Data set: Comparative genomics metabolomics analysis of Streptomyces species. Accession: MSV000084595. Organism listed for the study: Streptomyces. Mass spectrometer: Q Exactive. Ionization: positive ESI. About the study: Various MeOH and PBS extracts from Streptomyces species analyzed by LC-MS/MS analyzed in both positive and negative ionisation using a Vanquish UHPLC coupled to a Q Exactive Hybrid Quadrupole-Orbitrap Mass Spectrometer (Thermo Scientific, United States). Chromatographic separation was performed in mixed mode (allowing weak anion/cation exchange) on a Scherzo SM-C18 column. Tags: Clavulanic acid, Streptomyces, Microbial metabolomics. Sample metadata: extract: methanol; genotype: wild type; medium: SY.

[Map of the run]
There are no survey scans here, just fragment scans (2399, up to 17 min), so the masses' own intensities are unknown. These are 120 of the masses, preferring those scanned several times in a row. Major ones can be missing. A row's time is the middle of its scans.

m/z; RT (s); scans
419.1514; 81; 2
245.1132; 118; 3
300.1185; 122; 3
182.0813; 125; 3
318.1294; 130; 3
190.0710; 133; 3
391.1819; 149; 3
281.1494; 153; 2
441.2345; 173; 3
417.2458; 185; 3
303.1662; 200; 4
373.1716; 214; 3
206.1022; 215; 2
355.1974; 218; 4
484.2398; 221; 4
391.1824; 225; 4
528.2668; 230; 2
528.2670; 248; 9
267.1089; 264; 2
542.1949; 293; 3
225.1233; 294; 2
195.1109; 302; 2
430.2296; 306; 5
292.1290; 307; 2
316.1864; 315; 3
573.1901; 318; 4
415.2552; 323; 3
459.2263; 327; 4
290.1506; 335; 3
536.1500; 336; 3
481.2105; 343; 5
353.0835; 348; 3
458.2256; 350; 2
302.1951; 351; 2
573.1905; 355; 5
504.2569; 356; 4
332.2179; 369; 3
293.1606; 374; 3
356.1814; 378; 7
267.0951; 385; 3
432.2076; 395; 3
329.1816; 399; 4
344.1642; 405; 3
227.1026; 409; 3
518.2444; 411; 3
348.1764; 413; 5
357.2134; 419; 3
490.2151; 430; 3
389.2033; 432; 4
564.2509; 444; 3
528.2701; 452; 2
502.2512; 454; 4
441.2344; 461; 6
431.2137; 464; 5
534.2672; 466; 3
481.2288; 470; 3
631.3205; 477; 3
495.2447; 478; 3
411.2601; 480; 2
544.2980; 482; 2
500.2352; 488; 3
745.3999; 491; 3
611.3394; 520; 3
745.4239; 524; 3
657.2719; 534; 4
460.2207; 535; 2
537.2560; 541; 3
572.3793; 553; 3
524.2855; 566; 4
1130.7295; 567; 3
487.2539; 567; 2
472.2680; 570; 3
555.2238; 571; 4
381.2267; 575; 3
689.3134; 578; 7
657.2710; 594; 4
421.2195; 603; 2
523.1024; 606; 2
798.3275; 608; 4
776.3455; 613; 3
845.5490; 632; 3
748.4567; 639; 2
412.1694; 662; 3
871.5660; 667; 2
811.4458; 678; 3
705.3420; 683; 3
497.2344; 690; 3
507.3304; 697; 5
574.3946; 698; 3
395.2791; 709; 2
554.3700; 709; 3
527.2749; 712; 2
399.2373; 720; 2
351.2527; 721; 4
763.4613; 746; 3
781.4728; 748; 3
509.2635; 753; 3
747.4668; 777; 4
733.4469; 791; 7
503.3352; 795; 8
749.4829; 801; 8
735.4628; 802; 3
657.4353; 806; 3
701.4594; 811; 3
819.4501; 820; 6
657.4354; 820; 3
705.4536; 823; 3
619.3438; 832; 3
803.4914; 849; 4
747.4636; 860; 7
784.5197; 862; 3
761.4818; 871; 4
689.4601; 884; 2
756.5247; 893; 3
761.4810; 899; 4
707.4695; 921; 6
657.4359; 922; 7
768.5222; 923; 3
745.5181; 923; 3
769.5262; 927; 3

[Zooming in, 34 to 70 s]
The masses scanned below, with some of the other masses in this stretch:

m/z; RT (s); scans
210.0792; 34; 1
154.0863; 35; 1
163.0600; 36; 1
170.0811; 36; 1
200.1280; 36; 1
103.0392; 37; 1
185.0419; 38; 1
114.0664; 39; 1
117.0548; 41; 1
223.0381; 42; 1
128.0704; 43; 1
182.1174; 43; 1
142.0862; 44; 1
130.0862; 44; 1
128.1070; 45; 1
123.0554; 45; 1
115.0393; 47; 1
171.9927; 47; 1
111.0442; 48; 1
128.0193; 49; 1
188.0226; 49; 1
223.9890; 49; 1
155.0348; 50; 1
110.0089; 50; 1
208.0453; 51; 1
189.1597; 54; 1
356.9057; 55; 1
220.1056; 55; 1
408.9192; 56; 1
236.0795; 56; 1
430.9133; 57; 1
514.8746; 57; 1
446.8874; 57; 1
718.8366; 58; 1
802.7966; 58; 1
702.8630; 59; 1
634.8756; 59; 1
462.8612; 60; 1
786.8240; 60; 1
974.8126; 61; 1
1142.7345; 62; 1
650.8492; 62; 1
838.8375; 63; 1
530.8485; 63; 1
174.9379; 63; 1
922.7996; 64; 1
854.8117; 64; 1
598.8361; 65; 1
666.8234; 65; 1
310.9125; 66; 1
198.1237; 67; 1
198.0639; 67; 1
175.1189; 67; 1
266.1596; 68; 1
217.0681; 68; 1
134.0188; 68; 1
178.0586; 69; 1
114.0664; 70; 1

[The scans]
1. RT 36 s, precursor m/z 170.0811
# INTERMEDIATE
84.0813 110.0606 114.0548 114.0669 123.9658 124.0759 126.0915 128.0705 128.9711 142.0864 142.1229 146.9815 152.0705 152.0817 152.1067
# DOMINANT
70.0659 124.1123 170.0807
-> Ion C8H12NO3+, likely [M+H]+ of C8H11NO3; structure open.
Annotated peaks: 70.0659 C4H8N+; 84.0813 C5H10N+ loss of C3H2O3; 110.0606 C6H8NO+ loss of C2H4O2; 114.0548 C5H8NO2+ loss of C3H4O; 124.0759 C7H10NO+ loss of CH2O2; 126.0915 C7H12NO+ loss of CO2; 128.0705 C6H10NO2+ loss of C2H2O; 142.0864 C7H12NO2+ loss of CO; 152.0705 C8H10NO2+ loss of H2O; 170.0807 C8H12NO3+ (precursor)

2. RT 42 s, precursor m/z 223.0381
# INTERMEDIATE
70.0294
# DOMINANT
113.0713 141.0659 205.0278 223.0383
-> Tentative composition C6H11N2O5S+.
Annotated peaks: 70.0294 C3H4NO+; 113.0713 C5H9N2O+; 141.0659 C6H9N2O2+ loss of H2O3S; 205.0278 C6H9N2O4S+ loss of H2O; 223.0383 C6H11N2O5S+ (precursor)
Ranked candidates for C6H10N2O5S [M+H]+: 2-(4-methyl-2,5-dioxoimidazolidin-1-yl)ethanesulfonic acid, CC1NC(=O)N(CCS(=O)(=O)O)C1=O (18%); other (82%)

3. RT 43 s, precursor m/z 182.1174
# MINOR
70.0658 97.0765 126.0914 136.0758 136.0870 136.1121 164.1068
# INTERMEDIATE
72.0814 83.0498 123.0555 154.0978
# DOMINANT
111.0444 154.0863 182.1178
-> Ion C10H16NO2+, likely [M+H]+ of C10H15NO2; structure open.
Annotated peaks: 70.0658 C4H8N+; 72.0814 C4H10N+; 83.0498 C5H7O+ loss of C5H9NO; 111.0444 C6H7O2+ loss of C4H9N; 126.0914 C7H12NO+ loss of C3H4O; 136.0758 C8H10NO+ loss of C2H6O; 136.1121 C9H14N+ loss of CH2O2; 154.0863 C8H12NO2+ loss of C2H4; 164.1068 C10H14NO+ loss of H2O; 182.1178 C10H16NO2+ (precursor)
Ranked candidates for C10H15NO2 [M+H]+: 5-(1-Pyrrolidinylmethyl)-2-furanmethanol, OCc1ccc(CN2CCCC2)o1 (9%); [5-[(but-3-enylamino)methyl]furan-2-yl]methanol, C=CCCNCc1ccc(CO)o1 (9%); other (82%)

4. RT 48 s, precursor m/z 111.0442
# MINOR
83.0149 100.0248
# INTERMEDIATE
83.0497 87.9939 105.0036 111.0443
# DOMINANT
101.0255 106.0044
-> Tentative composition C6H7O2+. This spectrum alone may not be enough to confirm it. Some main peaks are unassigned, so the spectrum may be mixed.

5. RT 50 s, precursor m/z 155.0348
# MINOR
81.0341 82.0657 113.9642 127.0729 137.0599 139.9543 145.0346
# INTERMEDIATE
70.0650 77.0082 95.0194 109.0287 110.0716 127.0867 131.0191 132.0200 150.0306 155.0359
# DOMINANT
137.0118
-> Small ions: 109.0287 C6H5O2+. Formula: undetermined. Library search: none.

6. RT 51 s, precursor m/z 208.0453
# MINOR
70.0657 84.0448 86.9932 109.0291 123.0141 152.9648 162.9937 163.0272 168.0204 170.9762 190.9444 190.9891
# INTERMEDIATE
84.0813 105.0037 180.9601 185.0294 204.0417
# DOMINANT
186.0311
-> Small ions: 70.0657 C4H8N+. Formula: undetermined. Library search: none.

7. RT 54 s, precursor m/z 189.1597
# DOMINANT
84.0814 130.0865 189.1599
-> The ion is C9H21N2O2+. Likely class: Carboxylic acids and derivatives.
Annotated peaks: 84.0814 C5H10N+; 130.0865 C6H12NO2+ loss of C3H9N; 189.1599 C9H21N2O2+ (precursor)

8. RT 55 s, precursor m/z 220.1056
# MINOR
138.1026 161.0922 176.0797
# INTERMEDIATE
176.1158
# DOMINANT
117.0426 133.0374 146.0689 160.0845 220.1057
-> Ion C9H15N3NaO2+, likely [M+Na]+ of C9H15N3O2; structure open. Likely class: Carboxylic acids and derivatives.
Annotated peaks: 117.0426 C5H6N2Na+; 133.0374 C5H6N2NaO+ loss of C4H9NO; 138.1026 C7H12N3+ loss of C2H3NaO2; 146.0689 C6H9N3Na+ loss of C3H6O2; 160.0845 C7H11N3Na+ loss of C2H4O2; 176.0797 C7H11N3NaO+ loss of C2H4O; 176.1158 C8H15N3Na+ loss of CO2; 220.1057 C9H15N3NaO2+ (precursor)
Ranked candidates for C9H15N3O2 [M+Na]+: Hercynine, C[N+](C)(C)C(Cc1cnc[nH]1)C(=O)[O-] (35%); 2-[ethyl(methyl)amino]-3-(1H-imidazol-5-yl)propanoic acid, CCN(C)C(Cc1cnc[nH]1)C(=O)O (10%); other (55%)

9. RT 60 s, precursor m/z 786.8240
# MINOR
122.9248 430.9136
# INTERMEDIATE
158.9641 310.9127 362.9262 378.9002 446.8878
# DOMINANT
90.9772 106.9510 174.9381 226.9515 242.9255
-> Likely salt cluster ion: C11H7O18F6Na9K+.

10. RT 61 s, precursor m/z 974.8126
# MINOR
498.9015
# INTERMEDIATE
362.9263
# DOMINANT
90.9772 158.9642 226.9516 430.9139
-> Reads as salt cluster ion.

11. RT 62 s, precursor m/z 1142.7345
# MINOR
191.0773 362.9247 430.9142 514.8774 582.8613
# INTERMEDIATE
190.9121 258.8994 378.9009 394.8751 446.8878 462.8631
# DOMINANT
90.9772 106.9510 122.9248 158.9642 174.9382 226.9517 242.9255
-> Likely salt cluster ion: C16H16O32Na15K2+.

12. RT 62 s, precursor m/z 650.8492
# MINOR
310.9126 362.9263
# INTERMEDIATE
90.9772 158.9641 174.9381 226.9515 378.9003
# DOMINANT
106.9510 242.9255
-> Reads as inorganic or metal-containing ion.

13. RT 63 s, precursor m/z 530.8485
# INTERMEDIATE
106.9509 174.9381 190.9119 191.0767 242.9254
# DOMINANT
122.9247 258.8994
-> Reads as inorganic or metal-containing ion.

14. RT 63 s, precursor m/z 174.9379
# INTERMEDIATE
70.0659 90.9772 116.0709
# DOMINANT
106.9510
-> Likely salt cluster ion: C2H2O4Na2K+.

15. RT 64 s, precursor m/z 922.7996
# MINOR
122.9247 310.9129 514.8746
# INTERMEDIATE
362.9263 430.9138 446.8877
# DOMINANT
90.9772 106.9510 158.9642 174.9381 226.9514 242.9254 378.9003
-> Likely salt cluster ion: C13H9O22F6Na11K+.

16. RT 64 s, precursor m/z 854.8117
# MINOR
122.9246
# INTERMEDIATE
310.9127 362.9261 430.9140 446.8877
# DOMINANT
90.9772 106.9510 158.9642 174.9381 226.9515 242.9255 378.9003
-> Likely salt cluster ion: C12H12O24Na12K+.

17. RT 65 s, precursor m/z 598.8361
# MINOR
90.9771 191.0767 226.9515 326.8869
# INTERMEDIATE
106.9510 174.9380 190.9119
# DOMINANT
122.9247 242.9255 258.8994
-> Reads as inorganic or metal-containing ion.

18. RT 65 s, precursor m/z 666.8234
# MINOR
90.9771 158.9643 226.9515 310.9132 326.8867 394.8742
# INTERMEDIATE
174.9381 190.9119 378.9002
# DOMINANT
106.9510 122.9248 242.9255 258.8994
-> Reads as inorganic or metal-containing ion.

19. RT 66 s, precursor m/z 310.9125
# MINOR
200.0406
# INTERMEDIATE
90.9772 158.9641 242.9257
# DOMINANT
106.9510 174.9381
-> Reads as inorganic or metal-containing ion.

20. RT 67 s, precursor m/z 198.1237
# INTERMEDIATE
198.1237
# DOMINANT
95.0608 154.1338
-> The ion is C9H16N3O2+.
Annotated peaks: 95.0608 C5H7N2+; 154.1338 C8H16N3+ loss of CO2; 198.1237 C9H16N3O2+ (precursor)
Ranked candidates for C9H15N3O2 [M+H]+: Hercynine, C[N+](C)(C)C(Cc1cnc[nH]1)C(=O)[O-] (36%); other (64%)

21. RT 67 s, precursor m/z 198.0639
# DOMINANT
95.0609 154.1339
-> Small ions: 95.0609 C5H7N2+. Formula: undetermined. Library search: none.

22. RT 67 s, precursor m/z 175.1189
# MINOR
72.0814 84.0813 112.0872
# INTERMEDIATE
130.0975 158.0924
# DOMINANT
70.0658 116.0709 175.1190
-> Likely Arginine, NC(N)=NCCCC(N)C(=O)O (C6H14N4O2, [M+H]+). Likely class: Carboxylic acids and derivatives.
Annotated peaks: 70.0658 C4H8N+; 72.0814 C4H10N+; 84.0813 C5H10N+ loss of CH5N3O2; 112.0872 C5H10N3+ loss of CH5NO2; 116.0709 C5H10NO2+ loss of CH5N3; 130.0975 C5H12N3O+ loss of CH3NO; 158.0924 C6H12N3O2+ loss of NH3; 175.1190 C6H15N4O2+ (precursor)
Ranked candidates for C6H14N4O2 [M+H]+: Arginine, NC(N)=NCCCC(N)C(=O)O (84%); other (16%)

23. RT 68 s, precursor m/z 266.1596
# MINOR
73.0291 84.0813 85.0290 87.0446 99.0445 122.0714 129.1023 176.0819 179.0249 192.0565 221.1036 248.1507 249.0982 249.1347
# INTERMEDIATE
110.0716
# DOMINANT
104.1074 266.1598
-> Ion C11H24NO6+, likely [M+H]+ of C11H23NO6; structure open.
Annotated peaks: 73.0291 C3H5O2+; 84.0813 C5H10N+; 85.0290 C4H5O2+; 87.0446 C4H7O2+; 99.0445 C5H7O2+; 104.1074 C5H14NO+; 248.1507 C11H22NO5+ loss of H2O; 249.1347 C11H21O6+ loss of NH3; 266.1598 C11H24NO6+ (precursor)
Ranked candidates: 5-aminopentyl beta-mannopyranoside, NCCCCCOC1OC(CO)C(O)C(O)C1O as [M+H]+ (14%); CC(CCCN)OC1OC(CO)C(O)C(O)C1O as [M+H]+ (11%); 2-(hydroxymethyl)-6-(pentan-3-ylamino)oxyoxane-3,4,5-triol, CCC(CC)NOC1OC(CO)C(O)C(O)C1O as [M+H]+ (7%); C[N+](C)(C)CCOC1OC(CO)C(O)C(O)C1O as [M]+ (5%); other (63%)

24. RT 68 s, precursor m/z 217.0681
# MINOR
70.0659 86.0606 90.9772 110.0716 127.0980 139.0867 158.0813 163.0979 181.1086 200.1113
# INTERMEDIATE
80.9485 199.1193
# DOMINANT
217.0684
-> The ion is C7H14NaO6+. Another ion of the same compound would help confirm this.

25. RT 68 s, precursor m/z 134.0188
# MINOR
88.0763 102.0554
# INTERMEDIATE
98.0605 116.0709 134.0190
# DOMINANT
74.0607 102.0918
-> Formula: undetermined. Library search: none.

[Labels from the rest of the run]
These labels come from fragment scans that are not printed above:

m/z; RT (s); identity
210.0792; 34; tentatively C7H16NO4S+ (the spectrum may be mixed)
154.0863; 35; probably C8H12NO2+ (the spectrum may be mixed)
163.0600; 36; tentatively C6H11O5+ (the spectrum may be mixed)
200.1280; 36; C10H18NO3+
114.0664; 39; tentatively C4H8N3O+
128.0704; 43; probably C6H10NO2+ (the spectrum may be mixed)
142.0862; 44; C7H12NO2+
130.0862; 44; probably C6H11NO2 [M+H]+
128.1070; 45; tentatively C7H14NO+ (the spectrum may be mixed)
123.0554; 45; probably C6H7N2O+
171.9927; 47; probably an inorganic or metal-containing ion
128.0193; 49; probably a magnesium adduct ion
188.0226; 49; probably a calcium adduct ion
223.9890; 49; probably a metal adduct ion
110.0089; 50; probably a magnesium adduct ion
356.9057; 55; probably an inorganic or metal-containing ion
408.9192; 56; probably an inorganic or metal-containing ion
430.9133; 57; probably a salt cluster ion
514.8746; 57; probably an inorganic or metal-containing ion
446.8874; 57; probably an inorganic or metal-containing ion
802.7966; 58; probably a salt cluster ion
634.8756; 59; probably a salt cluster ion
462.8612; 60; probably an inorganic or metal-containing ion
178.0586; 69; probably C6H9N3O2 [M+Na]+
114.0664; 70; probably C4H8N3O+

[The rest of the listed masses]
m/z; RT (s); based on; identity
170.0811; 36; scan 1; probably C8H11NO3 [M+H]+
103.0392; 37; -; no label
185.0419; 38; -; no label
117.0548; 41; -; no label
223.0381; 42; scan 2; tentatively C6H11N2O5S+
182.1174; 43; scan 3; probably C10H15NO2 [M+H]+
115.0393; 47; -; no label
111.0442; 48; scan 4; tentatively C6H7O2+ (the spectrum may be mixed)
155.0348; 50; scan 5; no label
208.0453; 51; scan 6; no label
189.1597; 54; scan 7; C9H21N2O2+
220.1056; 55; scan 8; probably C9H15N3O2 [M+Na]+
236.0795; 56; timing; probably [M+K]+ of the molecule that gives 220.1056 (C9H15N3O2)
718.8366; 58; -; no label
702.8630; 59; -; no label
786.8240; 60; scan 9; probably a salt cluster ion
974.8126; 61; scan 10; probably a salt cluster ion
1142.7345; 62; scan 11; probably a salt cluster ion
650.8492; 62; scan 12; probably an inorganic or metal-containing ion
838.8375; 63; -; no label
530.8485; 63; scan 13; probably an inorganic or metal-containing ion
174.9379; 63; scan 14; probably a salt cluster ion
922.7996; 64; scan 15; probably a salt cluster ion
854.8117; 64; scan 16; probably a salt cluster ion
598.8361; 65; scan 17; probably an inorganic or metal-containing ion
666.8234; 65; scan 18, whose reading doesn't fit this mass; no label
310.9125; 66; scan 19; probably an inorganic or metal-containing ion
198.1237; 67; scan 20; C9H16N3O2+
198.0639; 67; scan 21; no label
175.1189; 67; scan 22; likely Arginine, C6H14N4O2 [M+H]+
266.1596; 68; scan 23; probably C11H23NO6 [M+H]+
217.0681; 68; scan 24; probably C7H14NaO6+
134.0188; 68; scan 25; no label

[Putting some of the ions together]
- At 55 s, 2 masses probably come from one molecule, C9H15N3O2: 220.1056 [M+Na]+ and 236.0795 [M+K]+.